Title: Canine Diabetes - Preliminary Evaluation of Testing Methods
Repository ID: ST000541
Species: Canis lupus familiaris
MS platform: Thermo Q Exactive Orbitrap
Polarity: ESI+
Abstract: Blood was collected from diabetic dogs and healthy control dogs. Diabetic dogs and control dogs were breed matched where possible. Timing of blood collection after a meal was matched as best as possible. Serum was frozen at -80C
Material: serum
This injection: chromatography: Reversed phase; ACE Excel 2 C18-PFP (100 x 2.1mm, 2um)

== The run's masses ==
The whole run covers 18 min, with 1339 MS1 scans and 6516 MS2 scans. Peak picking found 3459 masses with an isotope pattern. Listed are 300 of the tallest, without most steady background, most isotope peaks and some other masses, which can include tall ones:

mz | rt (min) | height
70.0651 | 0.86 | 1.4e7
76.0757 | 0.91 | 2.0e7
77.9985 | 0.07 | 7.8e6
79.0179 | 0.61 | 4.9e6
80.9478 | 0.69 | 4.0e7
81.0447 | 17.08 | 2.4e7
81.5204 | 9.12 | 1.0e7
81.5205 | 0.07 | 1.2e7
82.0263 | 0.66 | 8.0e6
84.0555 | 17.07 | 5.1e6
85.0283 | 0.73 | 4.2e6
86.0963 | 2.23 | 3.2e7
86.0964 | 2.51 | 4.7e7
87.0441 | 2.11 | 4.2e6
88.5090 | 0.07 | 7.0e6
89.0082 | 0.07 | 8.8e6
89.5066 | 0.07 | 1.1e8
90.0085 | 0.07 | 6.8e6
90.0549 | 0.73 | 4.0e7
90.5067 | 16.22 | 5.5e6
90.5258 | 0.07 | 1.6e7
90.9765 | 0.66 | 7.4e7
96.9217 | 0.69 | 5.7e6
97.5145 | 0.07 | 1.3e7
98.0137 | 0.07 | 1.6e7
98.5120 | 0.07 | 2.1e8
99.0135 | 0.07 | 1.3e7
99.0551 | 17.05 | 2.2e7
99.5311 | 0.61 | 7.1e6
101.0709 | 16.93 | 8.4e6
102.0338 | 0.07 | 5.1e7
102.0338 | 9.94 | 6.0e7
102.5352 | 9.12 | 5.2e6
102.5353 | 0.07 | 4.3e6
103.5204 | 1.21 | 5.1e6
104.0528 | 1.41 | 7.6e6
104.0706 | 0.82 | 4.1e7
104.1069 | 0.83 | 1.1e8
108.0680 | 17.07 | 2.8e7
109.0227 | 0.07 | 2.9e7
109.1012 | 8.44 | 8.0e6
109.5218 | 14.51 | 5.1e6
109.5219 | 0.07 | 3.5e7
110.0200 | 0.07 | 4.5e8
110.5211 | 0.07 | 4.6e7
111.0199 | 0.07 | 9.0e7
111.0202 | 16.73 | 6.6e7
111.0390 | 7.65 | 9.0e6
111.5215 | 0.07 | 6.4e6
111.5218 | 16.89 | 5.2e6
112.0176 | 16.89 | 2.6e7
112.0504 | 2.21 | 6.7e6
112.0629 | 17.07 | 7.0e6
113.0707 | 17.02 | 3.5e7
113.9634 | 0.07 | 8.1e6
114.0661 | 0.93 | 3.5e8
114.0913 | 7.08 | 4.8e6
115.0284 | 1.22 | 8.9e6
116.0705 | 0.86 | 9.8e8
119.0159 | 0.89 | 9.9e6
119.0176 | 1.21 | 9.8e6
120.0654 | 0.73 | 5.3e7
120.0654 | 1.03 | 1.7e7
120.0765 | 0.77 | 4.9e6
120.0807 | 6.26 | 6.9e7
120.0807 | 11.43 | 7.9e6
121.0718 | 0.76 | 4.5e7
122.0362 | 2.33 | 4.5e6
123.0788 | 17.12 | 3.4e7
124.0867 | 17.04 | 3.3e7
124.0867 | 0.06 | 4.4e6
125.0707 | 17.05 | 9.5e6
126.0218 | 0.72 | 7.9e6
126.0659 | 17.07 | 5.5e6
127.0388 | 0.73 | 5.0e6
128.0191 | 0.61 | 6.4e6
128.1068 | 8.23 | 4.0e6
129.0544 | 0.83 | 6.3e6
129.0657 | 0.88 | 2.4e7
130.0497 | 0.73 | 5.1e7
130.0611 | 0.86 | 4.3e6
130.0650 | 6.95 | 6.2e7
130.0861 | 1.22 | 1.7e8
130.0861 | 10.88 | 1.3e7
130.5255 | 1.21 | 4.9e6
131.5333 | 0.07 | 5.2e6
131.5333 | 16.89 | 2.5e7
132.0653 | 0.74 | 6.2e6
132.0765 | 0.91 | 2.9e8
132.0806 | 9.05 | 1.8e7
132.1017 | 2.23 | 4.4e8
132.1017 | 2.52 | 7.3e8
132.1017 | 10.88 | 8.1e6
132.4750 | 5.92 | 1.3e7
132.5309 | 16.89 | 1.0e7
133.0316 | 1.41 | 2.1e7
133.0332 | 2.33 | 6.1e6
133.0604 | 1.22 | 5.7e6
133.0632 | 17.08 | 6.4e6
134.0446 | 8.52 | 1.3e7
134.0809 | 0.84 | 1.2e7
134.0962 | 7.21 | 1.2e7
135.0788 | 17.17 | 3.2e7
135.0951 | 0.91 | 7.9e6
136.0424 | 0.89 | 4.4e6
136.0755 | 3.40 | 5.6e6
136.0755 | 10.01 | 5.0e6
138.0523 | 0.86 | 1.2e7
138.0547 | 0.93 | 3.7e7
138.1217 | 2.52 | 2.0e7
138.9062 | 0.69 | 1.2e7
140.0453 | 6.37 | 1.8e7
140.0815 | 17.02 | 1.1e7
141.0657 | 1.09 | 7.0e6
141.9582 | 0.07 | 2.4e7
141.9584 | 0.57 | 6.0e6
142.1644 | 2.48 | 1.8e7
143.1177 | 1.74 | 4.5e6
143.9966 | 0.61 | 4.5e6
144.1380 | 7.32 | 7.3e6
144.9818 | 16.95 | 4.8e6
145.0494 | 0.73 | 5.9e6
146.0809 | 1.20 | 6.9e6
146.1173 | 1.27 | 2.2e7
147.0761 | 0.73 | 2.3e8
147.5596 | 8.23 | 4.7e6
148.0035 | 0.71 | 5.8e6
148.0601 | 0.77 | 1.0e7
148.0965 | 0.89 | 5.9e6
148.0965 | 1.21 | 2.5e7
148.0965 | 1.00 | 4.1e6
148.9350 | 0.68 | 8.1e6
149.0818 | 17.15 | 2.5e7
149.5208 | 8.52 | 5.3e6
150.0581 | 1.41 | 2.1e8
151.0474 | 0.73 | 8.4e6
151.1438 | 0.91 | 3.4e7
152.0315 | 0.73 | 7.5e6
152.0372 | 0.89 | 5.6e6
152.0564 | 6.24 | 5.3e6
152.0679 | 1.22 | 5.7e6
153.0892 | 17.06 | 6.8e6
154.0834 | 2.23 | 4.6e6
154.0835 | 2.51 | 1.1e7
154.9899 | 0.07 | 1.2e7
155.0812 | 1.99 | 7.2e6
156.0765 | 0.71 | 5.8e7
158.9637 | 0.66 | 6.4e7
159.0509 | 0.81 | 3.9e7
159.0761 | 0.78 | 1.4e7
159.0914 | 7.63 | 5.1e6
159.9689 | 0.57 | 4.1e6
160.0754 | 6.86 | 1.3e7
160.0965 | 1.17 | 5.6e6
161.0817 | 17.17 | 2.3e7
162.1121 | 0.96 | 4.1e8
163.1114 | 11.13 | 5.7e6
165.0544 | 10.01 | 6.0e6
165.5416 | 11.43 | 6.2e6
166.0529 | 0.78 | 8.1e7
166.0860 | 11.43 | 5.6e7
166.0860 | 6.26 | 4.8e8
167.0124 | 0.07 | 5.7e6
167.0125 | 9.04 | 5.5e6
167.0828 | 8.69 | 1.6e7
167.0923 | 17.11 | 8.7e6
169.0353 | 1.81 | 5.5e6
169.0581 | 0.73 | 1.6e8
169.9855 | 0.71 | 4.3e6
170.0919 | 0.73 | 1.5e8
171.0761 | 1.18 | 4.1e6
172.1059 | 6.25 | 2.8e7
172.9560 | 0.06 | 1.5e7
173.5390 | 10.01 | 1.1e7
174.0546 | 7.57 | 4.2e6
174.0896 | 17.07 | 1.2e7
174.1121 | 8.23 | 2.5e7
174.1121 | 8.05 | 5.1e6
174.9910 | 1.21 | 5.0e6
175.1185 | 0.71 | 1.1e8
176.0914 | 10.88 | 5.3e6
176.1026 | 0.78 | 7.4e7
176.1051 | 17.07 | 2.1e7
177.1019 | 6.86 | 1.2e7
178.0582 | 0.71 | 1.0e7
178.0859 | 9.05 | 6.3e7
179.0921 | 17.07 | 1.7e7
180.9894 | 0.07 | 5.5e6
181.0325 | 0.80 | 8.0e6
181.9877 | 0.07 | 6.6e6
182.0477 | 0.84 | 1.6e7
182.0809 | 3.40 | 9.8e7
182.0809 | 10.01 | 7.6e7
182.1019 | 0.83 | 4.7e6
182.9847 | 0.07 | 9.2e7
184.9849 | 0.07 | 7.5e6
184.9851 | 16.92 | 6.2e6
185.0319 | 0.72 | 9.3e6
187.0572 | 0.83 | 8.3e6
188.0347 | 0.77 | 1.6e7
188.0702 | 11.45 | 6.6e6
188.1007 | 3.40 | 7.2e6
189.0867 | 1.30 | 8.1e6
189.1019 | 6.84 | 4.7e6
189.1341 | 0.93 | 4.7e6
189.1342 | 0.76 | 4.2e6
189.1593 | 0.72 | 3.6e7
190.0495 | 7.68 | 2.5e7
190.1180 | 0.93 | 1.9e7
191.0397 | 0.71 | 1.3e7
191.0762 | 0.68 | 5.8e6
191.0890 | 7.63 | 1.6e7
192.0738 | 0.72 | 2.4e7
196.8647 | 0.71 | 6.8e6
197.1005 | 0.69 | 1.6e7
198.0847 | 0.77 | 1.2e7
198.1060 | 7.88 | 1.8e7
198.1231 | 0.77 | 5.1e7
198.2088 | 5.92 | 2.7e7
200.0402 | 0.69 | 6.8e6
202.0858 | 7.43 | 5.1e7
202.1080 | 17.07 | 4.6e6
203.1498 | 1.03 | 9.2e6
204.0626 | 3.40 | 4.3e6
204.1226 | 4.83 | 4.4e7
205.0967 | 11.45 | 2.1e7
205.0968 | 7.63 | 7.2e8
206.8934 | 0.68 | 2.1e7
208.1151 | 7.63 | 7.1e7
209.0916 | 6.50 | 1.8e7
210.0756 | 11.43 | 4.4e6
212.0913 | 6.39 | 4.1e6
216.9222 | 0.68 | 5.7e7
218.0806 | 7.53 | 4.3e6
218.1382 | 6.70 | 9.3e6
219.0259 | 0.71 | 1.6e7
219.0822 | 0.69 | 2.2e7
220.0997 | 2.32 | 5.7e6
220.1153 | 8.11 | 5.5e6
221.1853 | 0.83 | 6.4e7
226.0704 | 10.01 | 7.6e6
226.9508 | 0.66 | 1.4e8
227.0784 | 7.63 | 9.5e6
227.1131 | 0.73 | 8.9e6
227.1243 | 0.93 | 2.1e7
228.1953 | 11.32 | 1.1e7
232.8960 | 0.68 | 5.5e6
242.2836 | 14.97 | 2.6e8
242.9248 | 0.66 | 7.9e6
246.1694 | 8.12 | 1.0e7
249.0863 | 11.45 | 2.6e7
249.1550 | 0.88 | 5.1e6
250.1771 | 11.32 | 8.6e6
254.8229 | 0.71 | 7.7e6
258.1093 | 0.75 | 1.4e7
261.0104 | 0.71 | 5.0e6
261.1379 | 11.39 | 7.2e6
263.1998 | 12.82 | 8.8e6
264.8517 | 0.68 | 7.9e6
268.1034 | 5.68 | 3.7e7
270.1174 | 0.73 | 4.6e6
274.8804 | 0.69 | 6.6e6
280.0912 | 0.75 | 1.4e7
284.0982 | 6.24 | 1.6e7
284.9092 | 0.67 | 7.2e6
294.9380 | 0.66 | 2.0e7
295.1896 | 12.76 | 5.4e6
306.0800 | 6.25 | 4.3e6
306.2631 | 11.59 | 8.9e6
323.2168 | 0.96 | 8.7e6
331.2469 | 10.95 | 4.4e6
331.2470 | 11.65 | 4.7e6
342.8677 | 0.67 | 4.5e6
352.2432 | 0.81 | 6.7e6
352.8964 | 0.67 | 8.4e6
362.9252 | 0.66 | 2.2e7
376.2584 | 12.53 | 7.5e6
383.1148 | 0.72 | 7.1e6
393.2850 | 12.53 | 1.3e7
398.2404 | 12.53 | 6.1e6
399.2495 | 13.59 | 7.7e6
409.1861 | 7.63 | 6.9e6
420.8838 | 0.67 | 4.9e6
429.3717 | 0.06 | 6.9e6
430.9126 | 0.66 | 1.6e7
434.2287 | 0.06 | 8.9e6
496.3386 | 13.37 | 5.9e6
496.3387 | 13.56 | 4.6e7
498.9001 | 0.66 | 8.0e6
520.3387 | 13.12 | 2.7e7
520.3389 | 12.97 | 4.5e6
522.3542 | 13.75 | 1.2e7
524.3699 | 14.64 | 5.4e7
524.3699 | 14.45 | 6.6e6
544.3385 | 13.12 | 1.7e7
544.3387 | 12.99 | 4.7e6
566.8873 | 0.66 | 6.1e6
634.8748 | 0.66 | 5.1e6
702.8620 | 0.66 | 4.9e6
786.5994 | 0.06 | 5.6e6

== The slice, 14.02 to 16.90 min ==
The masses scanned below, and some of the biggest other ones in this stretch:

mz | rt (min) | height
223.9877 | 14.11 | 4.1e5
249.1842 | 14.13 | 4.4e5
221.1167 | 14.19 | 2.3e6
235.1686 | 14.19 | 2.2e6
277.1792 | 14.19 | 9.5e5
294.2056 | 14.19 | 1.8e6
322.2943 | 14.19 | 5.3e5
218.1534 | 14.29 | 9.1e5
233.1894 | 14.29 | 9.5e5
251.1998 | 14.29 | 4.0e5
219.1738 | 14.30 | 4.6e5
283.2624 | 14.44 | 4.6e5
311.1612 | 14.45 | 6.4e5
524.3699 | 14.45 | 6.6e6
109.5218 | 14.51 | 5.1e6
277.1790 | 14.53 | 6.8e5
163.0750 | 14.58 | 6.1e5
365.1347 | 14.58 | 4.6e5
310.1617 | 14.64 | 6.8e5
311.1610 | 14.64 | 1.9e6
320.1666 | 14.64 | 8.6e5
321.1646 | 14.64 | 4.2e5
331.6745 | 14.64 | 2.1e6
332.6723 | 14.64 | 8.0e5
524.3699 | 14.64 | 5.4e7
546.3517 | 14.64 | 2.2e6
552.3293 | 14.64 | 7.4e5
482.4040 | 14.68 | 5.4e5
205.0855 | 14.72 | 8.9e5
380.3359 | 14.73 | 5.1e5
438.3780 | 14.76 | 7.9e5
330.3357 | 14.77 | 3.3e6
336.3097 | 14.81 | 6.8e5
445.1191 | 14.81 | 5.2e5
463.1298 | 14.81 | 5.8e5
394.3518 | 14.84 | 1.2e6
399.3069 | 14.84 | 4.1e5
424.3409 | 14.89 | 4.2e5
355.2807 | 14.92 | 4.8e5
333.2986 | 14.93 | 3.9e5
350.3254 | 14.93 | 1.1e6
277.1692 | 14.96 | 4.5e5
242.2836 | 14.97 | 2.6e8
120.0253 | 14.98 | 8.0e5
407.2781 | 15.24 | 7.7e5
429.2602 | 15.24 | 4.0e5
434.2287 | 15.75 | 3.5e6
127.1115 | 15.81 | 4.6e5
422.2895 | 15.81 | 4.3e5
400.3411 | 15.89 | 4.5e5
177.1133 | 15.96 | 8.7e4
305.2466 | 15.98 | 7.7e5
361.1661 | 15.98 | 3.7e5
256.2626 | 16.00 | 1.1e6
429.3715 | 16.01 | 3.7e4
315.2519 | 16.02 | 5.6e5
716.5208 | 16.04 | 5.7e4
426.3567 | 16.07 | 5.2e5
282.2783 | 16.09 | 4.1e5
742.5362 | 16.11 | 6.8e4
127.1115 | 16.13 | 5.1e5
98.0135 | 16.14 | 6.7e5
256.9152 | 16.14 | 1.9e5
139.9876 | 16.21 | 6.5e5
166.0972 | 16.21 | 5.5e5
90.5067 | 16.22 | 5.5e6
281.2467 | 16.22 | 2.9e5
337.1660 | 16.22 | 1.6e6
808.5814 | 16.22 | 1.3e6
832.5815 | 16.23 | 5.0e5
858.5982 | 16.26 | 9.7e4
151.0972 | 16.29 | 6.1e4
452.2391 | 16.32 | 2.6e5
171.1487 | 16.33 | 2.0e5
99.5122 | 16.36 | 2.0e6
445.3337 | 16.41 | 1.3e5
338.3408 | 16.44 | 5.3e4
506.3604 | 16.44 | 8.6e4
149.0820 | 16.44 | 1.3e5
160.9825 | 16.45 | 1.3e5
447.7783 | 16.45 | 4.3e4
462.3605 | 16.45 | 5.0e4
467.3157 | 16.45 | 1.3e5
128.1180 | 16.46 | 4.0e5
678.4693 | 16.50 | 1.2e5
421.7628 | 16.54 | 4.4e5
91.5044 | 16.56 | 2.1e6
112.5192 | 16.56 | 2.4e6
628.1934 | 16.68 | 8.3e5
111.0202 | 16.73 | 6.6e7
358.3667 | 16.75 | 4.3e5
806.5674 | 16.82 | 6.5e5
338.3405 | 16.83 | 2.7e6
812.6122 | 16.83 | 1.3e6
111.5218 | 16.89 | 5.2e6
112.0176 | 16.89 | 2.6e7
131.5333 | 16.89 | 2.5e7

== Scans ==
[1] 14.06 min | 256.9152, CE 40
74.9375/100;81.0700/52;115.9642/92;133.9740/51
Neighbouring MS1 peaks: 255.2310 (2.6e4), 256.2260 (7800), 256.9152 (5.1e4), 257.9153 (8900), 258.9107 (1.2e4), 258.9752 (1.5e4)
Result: Likely inorganic or metal-containing ion.

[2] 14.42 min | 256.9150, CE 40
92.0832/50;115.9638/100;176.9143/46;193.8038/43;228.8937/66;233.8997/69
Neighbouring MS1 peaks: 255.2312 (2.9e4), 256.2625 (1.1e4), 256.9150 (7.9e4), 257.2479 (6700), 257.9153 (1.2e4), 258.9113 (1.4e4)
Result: Likely inorganic or metal-containing ion.

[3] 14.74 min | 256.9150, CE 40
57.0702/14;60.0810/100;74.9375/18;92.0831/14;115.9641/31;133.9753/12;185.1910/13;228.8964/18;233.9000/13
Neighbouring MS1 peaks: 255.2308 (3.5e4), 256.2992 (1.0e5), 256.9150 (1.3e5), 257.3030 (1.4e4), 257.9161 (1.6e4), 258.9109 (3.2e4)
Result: Unassigned.

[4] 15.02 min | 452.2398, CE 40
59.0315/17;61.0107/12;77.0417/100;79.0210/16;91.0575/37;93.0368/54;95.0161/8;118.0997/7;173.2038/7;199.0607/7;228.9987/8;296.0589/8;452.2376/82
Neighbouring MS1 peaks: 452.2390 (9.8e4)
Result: Tentative formulas, best first: C23H38N3O2S2+ 0.08.

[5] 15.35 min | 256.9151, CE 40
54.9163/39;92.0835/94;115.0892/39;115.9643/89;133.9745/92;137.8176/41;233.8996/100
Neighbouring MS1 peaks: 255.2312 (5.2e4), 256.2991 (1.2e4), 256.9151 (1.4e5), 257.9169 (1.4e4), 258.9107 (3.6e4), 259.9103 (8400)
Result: Likely inorganic or metal-containing ion.

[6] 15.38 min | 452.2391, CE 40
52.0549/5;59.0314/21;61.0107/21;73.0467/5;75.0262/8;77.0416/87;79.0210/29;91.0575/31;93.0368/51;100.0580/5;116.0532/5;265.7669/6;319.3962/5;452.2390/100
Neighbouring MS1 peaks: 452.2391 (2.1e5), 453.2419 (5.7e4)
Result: Tentative formulas, best first: C23H38N3O2S2+ 0.38.

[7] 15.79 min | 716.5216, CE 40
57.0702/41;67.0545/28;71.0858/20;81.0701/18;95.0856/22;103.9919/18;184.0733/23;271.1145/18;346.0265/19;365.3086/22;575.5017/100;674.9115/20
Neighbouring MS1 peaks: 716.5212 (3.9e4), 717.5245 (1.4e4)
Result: The ion is C39H75NO8P+.
Peak assignments:
  57.0702: C4H9+
  67.0545: C5H7+
  71.0858: C5H11+
  81.0701: C6H9+
  95.0856: C7H11+
  184.0733: C5H15NO4P+
  365.3086: C26H39N+•
  575.5017: C37H67O4+ (loss of C2H8NO4P)

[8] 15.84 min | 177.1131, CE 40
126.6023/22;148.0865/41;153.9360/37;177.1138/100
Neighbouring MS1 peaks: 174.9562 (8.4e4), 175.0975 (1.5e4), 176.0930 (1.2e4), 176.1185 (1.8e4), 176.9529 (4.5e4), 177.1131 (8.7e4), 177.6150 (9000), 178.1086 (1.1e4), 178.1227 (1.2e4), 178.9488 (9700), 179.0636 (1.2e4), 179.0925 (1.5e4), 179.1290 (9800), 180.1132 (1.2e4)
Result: The ion is C9H13N4+. A better scan would help confirm this.

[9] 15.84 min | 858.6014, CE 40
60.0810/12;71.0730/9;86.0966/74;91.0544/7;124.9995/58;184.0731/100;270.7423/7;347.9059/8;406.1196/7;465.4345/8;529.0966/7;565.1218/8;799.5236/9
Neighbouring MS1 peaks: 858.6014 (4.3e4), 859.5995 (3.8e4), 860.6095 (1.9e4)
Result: Ion C50H85NO8P+, likely [M+H]+ of C50H84NO8P; structure open.
Peak assignments:
  60.0810: C3H10N+
  86.0966: C5H12N+
  91.0544: C7H7+
  124.9995: C2H6O4P+
  184.0731: C5H15NO4P+
  406.1196: C23H21NO4P+

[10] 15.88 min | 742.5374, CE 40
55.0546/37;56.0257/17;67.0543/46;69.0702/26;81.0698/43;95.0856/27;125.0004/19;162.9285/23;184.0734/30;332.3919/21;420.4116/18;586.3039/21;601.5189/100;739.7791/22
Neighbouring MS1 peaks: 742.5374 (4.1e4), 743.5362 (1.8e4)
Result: The ion is C41H77NO8P+. Likely class: Glycerophospholipids.
Peak assignments:
  55.0546: C4H7+
  67.0543: C5H7+
  69.0702: C5H9+
  81.0698: C6H9+
  95.0856: C7H11+
  125.0004: C2H6O4P+
  184.0734: C5H15NO4P+
  601.5189: C39H69O4+ (loss of C2H8NO4P)

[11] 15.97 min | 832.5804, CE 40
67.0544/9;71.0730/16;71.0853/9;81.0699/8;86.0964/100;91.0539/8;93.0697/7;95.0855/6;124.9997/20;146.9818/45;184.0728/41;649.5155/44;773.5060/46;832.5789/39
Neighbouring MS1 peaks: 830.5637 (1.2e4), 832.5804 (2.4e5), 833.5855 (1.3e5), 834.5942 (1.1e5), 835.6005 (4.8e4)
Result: Tentative composition C46H84NNaO8P+. Likely class: Glycerophospholipids.
Peak assignments:
  67.0544: C5H7+
  71.0853: C5H11+
  81.0699: C6H9+
  86.0964: C5H12N+
  91.0539: C7H7+
  93.0697: C7H9+
  95.0855: C7H11+
  146.9818: C2H5NaO4P+
  832.5789: C46H84NNaO8P+ precursor

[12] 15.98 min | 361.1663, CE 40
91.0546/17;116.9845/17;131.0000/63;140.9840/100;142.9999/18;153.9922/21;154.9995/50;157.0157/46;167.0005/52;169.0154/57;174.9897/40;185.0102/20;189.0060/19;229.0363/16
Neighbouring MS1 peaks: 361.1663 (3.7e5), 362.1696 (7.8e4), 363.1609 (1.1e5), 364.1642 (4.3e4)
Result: Likely nickel adduct ion: NiC17H34NOCl+.

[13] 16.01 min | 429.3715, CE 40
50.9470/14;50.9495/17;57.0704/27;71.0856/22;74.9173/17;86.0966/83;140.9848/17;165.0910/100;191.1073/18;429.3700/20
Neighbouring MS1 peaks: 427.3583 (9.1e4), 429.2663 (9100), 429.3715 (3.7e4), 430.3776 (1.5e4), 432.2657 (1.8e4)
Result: No confident match or formula.

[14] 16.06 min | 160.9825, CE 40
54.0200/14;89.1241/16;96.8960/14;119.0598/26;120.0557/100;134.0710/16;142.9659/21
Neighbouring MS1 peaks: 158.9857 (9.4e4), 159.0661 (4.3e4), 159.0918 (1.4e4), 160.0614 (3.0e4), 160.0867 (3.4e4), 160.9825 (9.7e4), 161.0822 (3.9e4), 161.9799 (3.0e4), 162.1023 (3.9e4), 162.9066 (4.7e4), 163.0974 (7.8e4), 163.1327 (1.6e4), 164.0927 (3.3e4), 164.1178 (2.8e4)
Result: Unassigned.

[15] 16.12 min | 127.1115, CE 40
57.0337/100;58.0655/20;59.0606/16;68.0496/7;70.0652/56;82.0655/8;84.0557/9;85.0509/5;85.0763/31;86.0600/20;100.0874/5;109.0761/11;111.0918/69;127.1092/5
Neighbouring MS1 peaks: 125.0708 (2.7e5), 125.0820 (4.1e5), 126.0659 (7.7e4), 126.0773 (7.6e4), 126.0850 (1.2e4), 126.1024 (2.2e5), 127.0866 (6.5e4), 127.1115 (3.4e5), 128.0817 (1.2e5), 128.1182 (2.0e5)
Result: Unassigned.

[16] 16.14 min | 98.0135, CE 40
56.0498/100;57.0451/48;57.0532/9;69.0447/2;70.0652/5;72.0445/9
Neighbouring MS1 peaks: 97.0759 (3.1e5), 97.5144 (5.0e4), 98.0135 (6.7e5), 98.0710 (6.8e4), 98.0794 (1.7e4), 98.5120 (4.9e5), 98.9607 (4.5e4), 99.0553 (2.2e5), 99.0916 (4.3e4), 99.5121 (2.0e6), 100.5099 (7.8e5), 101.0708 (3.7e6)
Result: Unassigned.

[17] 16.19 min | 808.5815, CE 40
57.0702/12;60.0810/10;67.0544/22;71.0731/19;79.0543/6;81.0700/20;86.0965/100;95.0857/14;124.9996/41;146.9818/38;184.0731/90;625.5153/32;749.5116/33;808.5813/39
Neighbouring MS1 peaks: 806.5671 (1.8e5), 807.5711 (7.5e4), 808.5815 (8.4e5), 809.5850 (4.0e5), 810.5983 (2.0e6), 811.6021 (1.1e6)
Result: Tentative composition C44H84NNaO8P+.
Peak assignments:
  57.0702: C4H9+
  60.0810: C3H10N+
  67.0544: C5H7+
  79.0543: C6H7+
  81.0700: C6H9+
  86.0965: C5H12N+
  95.0857: C7H11+
  146.9818: C2H5NaO4P+
  808.5813: C44H84NNaO8P+ precursor

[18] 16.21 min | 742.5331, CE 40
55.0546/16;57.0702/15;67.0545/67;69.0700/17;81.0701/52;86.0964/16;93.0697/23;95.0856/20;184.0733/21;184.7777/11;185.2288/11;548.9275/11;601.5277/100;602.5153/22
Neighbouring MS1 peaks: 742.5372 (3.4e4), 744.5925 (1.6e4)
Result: Tentative formulas, best first: C39H78NNaO8P+ 0.48.

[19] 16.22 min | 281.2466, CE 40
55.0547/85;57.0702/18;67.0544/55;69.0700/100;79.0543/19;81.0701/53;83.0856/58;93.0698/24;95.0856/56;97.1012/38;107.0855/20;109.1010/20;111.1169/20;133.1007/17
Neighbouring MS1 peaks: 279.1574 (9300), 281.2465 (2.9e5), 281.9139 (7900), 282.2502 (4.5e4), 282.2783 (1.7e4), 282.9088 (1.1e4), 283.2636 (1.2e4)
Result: Tentative: FA 18:2 (C18H32O2, [M+H]+). Double-bond position and branching are not determined.
Peak assignments:
  55.0547: C4H7+
  57.0702: C4H9+
  67.0544: C5H7+
  69.0700: C5H9+
  79.0543: C6H7+
  81.0701: C6H9+
  83.0856: C6H11+ (loss of C12H22O2)
  93.0698: C7H9+ (loss of C11H24O2)
  95.0856: C7H11+ (loss of C11H22O2)
  97.1012: C7H13+ (loss of C11H20O2)
  107.0855: C8H11+ (loss of C10H22O2)
  109.1010: C8H13+ (loss of C10H20O2)
  111.1169: C8H15+ (loss of C10H18O2)
  133.1007: C10H13+

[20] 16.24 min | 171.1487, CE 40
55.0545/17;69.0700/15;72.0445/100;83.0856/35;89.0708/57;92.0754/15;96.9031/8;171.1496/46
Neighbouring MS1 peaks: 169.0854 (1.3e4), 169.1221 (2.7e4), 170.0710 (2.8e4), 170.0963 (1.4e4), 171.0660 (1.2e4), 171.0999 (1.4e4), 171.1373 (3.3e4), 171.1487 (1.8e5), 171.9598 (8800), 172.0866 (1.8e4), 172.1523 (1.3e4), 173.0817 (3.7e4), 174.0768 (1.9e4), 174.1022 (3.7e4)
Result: Ion C9H19N2O+, likely [M+H]+ of C9H18N2O; structure open.
Peak assignments:
  55.0545: C4H7+ (loss of C5H12N2O)
  69.0700: C5H9+ (loss of C4H10N2O)
  72.0445: C3H6NO+ (loss of C6H13N)
  83.0856: C6H11+ (loss of C3H8N2O)
  89.0708: C3H9N2O+ (loss of C6H10)
  171.1496: C9H19N2O+ precursor
Possible structures for C9H18N2O [M+H]+ (probability):
  3-Cyclohexyl-1,1-dimethylurea, CN(C)C(=O)NC1CCCCC1 (0.27)
  something else (0.73)

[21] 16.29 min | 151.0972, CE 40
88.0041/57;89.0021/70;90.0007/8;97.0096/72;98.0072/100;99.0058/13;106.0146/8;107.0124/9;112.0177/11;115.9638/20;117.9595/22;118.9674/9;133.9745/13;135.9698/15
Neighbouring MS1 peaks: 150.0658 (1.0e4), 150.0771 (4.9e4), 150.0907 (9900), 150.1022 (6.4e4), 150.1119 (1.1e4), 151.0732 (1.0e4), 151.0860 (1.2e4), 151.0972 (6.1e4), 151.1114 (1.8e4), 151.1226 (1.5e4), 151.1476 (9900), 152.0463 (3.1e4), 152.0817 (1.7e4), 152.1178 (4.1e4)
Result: Tentative composition C7H11N4+. This ion alone may not settle the call. Much of the strong signal is not assigned to this ion. The spectrum may be mixed.

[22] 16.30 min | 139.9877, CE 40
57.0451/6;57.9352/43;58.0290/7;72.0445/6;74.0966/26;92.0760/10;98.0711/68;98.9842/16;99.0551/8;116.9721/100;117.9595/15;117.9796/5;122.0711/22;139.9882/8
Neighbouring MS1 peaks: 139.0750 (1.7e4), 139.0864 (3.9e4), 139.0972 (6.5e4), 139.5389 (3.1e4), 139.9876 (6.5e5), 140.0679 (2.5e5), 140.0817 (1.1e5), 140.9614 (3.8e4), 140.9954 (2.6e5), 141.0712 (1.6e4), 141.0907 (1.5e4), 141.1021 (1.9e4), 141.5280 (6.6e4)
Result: No annotation.

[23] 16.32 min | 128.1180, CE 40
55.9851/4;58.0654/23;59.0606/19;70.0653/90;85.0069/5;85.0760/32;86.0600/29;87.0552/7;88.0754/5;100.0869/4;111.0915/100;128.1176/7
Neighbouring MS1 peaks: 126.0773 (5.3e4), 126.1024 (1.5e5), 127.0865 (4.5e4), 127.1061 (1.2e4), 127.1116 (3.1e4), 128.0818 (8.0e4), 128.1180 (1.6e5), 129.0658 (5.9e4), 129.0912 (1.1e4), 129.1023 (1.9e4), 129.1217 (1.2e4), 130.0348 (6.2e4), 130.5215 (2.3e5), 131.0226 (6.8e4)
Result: Ion C6H14N3+, likely [M+H]+ of C6H13N3; structure open.
Peak assignments:
  58.0654: C3H8N+ (loss of C3H6N2)
  59.0606: C2H7N2+ (loss of C4H7N)
  70.0653: C4H8N+ (loss of C2H6N2)
  85.0760: C4H9N2+ (loss of C2H5N)
  100.0869: C4H10N3+ (loss of C2H4)
  111.0915: C6H11N2+ (loss of NH3)
  128.1176: C6H14N3+ precursor
Possible structures for C6H13N3 [M+H]+ (probability):
  2-(2-methyl-4,5-dihydroimidazol-1-yl)ethanamine, CC1=NCCN1CCN (0.23)
  (2-methyl-1,4,5,6-tetrahydropyrimidin-6-yl)methanamine, CC1=NCCC(CN)N1 (0.06)
  2,6-dimethyl-1,4,5,6-tetrahydropyrimidin-4-amine, CC1=NC(N)CC(C)N1 (0.04)
  something else (0.67)

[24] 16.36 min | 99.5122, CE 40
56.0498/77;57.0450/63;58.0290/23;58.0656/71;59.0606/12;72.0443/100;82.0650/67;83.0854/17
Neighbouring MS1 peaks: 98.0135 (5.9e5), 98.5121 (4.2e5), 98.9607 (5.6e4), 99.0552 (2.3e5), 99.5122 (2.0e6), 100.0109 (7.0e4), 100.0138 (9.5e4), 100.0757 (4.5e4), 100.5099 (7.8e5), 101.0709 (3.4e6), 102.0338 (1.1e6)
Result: Not annotated.

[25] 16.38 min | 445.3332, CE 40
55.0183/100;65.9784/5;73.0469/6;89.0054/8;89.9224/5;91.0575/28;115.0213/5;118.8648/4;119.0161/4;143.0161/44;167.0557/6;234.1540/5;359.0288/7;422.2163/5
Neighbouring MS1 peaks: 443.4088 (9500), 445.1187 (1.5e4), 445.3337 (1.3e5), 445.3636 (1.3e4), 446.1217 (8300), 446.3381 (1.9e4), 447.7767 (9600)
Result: Tentatively methyl 3-(3-octadecoxy-3-oxopropyl)sulfanylpropanoate, CCCCCCCCCCCCCCCCCCOC(=O)CCSCCC(=O)OC or a related isomer (C25H48O4S, [M+H]+).
Peak assignments:
  55.0183: C3H3O+
  89.0054: C3H5OS+
  91.0575: C4H11S+
  115.0213: C5H7OS+
  119.0161: C4H7O2S+
  143.0161: C6H7O2S+

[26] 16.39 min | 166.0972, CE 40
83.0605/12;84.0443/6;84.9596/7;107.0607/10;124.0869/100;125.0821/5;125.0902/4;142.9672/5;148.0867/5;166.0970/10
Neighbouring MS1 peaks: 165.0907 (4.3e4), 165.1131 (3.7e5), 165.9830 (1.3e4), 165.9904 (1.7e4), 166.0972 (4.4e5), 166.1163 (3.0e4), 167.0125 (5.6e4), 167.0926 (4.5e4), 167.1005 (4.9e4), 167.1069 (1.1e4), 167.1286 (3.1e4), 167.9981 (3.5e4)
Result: Ion C8H12N3O+, likely [M+H]+ of C8H11N3O; structure open.
Peak assignments:
  83.0605: C4H7N2+ (loss of C4H5NO)
  84.0443: C4H6NO+ (loss of C4H6N2)
  107.0607: C6H7N2+ (loss of C2H5NO)
  124.0869: C6H10N3+ (loss of C2H2O)
  148.0867: C8H10N3+ (loss of H2O)
  166.0970: C8H12N3O+ precursor

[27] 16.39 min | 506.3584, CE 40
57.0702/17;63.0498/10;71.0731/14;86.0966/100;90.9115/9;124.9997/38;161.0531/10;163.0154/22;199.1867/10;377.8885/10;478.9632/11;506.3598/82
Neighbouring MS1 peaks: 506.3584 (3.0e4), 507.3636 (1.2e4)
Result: Tentative composition C26H53NO6P+.
Peak assignments:
  57.0702: C4H9+
  86.0966: C5H12N+
  124.9997: C2H6O4P+
  163.0154: C5H8O4P+
  506.3598: C26H53NO6P+ precursor

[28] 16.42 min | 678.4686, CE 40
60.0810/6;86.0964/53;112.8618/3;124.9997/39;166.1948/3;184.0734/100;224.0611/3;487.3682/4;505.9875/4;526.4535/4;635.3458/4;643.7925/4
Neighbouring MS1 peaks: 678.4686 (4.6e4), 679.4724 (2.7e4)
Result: Ion C35H69NO9P+, likely [M+H]+ of C35H68NO9P; structure open. Likely class: Glycerophospholipids.
Peak assignments:
  60.0810: C3H10N+
  86.0964: C5H12N+
  124.9997: C2H6O4P+
  184.0734: C5H15NO4P+

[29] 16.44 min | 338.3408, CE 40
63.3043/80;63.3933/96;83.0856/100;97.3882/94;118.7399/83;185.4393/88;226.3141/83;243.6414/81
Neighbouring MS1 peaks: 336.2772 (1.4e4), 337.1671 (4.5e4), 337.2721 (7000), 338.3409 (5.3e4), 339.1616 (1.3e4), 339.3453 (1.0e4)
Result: Tentative composition C22H44NO+. A better scan would help confirm this. Much of the strong signal is not assigned to this ion.

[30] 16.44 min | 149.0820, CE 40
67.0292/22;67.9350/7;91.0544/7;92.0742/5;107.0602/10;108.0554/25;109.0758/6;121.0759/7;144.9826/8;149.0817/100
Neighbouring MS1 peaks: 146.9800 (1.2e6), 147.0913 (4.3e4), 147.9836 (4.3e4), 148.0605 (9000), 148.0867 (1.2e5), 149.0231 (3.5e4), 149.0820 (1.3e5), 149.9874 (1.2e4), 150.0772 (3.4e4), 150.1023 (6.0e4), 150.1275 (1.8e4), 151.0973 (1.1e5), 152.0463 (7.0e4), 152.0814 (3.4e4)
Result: The ion is C7H9N4+.
Peak assignments:
  67.0292: C3H3N2+ (loss of C4H6N2)
  107.0602: C6H7N2+ (loss of CH2N2)
  108.0554: C5H6N3+ (loss of C2H3N)
  109.0758: C6H9N2+ (loss of CN2)
  149.0817: C7H9N4+ precursor

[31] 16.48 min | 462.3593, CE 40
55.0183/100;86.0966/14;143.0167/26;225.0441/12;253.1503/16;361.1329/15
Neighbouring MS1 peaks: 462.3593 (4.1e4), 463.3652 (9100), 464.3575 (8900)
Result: Appears at about the same time as scan 25, and together they fit one molecule, C25H48O4S, as [M+H]+ there and [M+NH4]+ here. The ion is then C25H52NO4S+.
Peak assignments:
  55.0183: C3H3O+
  143.0167: C6H7O2S+
  253.1503: C14H23NOS+•

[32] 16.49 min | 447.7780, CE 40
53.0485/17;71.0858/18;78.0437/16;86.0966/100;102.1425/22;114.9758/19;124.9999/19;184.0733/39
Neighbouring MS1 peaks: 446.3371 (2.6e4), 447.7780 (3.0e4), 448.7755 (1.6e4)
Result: Not annotated.

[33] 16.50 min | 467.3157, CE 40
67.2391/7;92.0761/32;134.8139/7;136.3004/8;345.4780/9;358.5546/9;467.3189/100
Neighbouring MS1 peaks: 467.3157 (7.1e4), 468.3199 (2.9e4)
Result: Elutes with scan 25, and together they fit one molecule, C25H48O4S, as [M+H]+ there and [M+Na]+ here. The ion is then C25H48NaO4S+.

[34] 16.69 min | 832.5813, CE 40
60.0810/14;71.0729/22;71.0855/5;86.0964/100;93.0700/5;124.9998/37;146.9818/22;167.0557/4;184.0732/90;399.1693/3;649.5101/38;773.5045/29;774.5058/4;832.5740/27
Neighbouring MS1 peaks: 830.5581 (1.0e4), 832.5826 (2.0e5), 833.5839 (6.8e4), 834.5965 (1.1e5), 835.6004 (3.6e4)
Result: Tentative composition C46H84NNaO8P+.
Peak assignments:
  60.0810: C3H10N+
  71.0855: C5H11+
  86.0964: C5H12N+
  93.0700: C7H9+
  146.9818: C2H5NaO4P+
  832.5740: C46H84NNaO8P+ precursor

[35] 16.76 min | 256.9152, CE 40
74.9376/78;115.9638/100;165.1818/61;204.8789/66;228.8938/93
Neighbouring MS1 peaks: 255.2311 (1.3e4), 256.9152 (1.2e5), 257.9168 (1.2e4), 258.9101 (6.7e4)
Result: Likely inorganic or metal-containing ion.

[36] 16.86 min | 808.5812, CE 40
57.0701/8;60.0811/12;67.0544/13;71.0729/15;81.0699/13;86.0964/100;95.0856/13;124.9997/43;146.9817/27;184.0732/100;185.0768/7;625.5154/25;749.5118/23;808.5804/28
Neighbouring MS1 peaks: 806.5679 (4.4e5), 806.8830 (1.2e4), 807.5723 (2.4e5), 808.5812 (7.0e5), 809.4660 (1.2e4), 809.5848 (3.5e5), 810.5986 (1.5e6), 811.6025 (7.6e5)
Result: Tentative composition C44H84NNaO8P+.
Peak assignments:
  57.0701: C4H9+
  60.0811: C3H10N+
  67.0544: C5H7+
  81.0699: C6H9+
  86.0964: C5H12N+
  95.0856: C7H11+
  146.9817: C2H5NaO4P+
  808.5804: C44H84NNaO8P+ precursor

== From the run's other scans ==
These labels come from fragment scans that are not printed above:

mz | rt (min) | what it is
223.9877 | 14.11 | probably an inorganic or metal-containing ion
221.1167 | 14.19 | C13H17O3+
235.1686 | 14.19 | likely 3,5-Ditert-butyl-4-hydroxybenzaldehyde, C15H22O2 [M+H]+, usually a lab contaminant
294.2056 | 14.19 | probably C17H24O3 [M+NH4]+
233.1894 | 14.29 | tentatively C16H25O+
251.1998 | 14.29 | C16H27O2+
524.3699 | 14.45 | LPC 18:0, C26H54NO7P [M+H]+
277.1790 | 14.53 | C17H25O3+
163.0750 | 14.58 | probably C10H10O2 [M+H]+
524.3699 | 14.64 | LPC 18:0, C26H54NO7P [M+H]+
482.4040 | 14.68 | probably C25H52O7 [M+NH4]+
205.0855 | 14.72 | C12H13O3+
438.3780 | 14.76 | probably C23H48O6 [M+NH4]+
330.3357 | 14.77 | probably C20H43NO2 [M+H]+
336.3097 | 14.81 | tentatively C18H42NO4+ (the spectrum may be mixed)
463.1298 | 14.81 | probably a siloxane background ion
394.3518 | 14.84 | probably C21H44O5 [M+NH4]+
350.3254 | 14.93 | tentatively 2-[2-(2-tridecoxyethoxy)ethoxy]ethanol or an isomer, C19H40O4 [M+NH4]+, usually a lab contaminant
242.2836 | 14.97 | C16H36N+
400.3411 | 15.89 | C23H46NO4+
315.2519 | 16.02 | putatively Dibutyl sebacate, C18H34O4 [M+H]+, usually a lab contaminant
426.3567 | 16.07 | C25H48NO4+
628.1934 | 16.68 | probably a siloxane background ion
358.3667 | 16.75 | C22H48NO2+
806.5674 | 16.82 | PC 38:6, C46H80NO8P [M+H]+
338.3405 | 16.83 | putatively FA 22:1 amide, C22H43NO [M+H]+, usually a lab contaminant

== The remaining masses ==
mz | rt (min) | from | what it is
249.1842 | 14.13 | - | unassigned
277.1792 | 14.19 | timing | probably [M+H]+ of the molecule that gives 294.2056 (C17H24O3)
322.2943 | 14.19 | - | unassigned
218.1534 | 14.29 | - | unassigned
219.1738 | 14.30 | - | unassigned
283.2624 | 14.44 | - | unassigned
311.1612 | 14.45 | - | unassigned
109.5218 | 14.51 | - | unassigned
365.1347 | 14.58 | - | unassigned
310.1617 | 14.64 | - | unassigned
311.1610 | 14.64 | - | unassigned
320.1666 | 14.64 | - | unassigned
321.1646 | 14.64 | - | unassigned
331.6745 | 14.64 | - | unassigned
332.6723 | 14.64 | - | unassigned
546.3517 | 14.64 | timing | probably [M+Na]+ of the molecule that gives 524.3699 (LPC 18:0)
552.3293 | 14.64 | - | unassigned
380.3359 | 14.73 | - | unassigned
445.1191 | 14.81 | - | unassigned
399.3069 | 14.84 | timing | probably [M+Na]+ of the molecule that gives 394.3518 (C21H44O5)
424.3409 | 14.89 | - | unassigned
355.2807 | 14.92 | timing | probably [M+Na]+ of the molecule that gives 350.3254 (tentatively 2-[2-(2-tridecoxyethoxy)ethoxy]ethanol or an isomer), usually a lab contaminant
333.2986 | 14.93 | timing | probably [M+H]+ of the molecule that gives 350.3254 (tentatively 2-[2-(2-tridecoxyethoxy)ethoxy]ethanol or an isomer), usually a lab contaminant
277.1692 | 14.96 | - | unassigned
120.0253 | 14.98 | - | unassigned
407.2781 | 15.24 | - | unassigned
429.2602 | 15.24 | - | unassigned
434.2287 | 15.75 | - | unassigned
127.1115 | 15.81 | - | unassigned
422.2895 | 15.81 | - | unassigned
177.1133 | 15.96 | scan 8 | probably C9H13N4+
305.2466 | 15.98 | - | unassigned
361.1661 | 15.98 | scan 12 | probably a nickel adduct ion
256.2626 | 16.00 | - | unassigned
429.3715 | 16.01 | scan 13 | unassigned
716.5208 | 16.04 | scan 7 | C39H75NO8P+
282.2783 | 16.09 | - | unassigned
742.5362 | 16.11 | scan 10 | C41H77NO8P+
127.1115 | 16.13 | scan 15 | unassigned
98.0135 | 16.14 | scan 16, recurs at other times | unassigned (perhaps background, or a peak's tail)
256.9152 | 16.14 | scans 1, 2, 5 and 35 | probably an inorganic or metal-containing ion
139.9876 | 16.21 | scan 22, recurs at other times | unassigned (perhaps background, or a peak's tail)
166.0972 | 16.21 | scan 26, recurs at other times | probably C8H11N3O [M+H]+ (perhaps background, or a peak's tail)
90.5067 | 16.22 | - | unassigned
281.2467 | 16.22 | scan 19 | tentatively FA 18:2 or an isomer, C18H32O2 [M+H]+
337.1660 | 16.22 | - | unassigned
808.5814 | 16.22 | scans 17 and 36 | tentatively C44H84NNaO8P+
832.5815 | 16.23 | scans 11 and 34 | tentatively C46H84NNaO8P+
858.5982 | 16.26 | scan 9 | probably C50H84NO8P [M+H]+
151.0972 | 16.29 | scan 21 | tentatively C7H11N4+ (the spectrum may be mixed)
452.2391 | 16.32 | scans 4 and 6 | unassigned
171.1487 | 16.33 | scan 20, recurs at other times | probably C9H18N2O [M+H]+ (perhaps background, or a peak's tail)
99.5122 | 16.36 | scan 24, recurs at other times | unassigned (perhaps background, or a peak's tail)
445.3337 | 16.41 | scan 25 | tentatively methyl 3-(3-octadecoxy-3-oxopropyl)sulfanylpropanoate or an isomer, C25H48O4S [M+H]+, usually a lab contaminant
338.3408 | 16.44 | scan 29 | tentatively C22H44NO+ (the spectrum may be mixed)
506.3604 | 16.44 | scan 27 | tentatively C26H53NO6P+
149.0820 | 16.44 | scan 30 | C7H9N4+
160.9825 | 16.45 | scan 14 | unassigned
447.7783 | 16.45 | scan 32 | unassigned
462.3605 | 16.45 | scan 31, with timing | probably [M+NH4]+ of the molecule that gives 445.3337 (C25H48O4S), usually a lab contaminant
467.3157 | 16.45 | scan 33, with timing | probably [M+Na]+ of the molecule that gives 445.3337 (C25H48O4S), usually a lab contaminant
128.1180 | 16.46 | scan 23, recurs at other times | probably C6H13N3 [M+H]+ (perhaps background, or a peak's tail)
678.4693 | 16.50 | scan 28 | probably C35H68NO9P [M+H]+
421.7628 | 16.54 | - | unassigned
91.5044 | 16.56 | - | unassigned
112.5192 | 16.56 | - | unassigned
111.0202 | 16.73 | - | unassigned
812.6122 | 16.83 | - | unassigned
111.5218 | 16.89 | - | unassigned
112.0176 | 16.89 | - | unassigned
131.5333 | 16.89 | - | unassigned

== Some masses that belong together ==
- At 14.19 min, 2 masses probably come from one molecule, C17H24O3: 294.2056 [M+NH4]+ and 277.1792 [M+H]+.
- At 14.64 min, 2 masses probably come from one molecule, LPC 18:0 (C26H54NO7P): 524.3699 [M+H]+ and 546.3517 [M+Na]+.
- At 14.84 min, 2 masses probably come from one molecule, C21H44O5: 394.3518 [M+NH4]+ and 399.3069 [M+Na]+.
- At 14.93 min, 3 masses probably come from one molecule, tentatively 2-[2-(2-tridecoxyethoxy)ethoxy]ethanol or an isomer (C19H40O4), usually a lab contaminant: 350.3254 [M+NH4]+, 333.2986 [M+H]+ and 355.2807 [M+Na]+.
- At 16.41 min, 3 masses probably come from one molecule, tentatively methyl 3-(3-octadecoxy-3-oxopropyl)sulfanylpropanoate or an isomer (C25H48O4S), usually a lab contaminant: 445.3337 [M+H]+, 467.3157 [M+Na]+ and 462.3605 [M+NH4]+.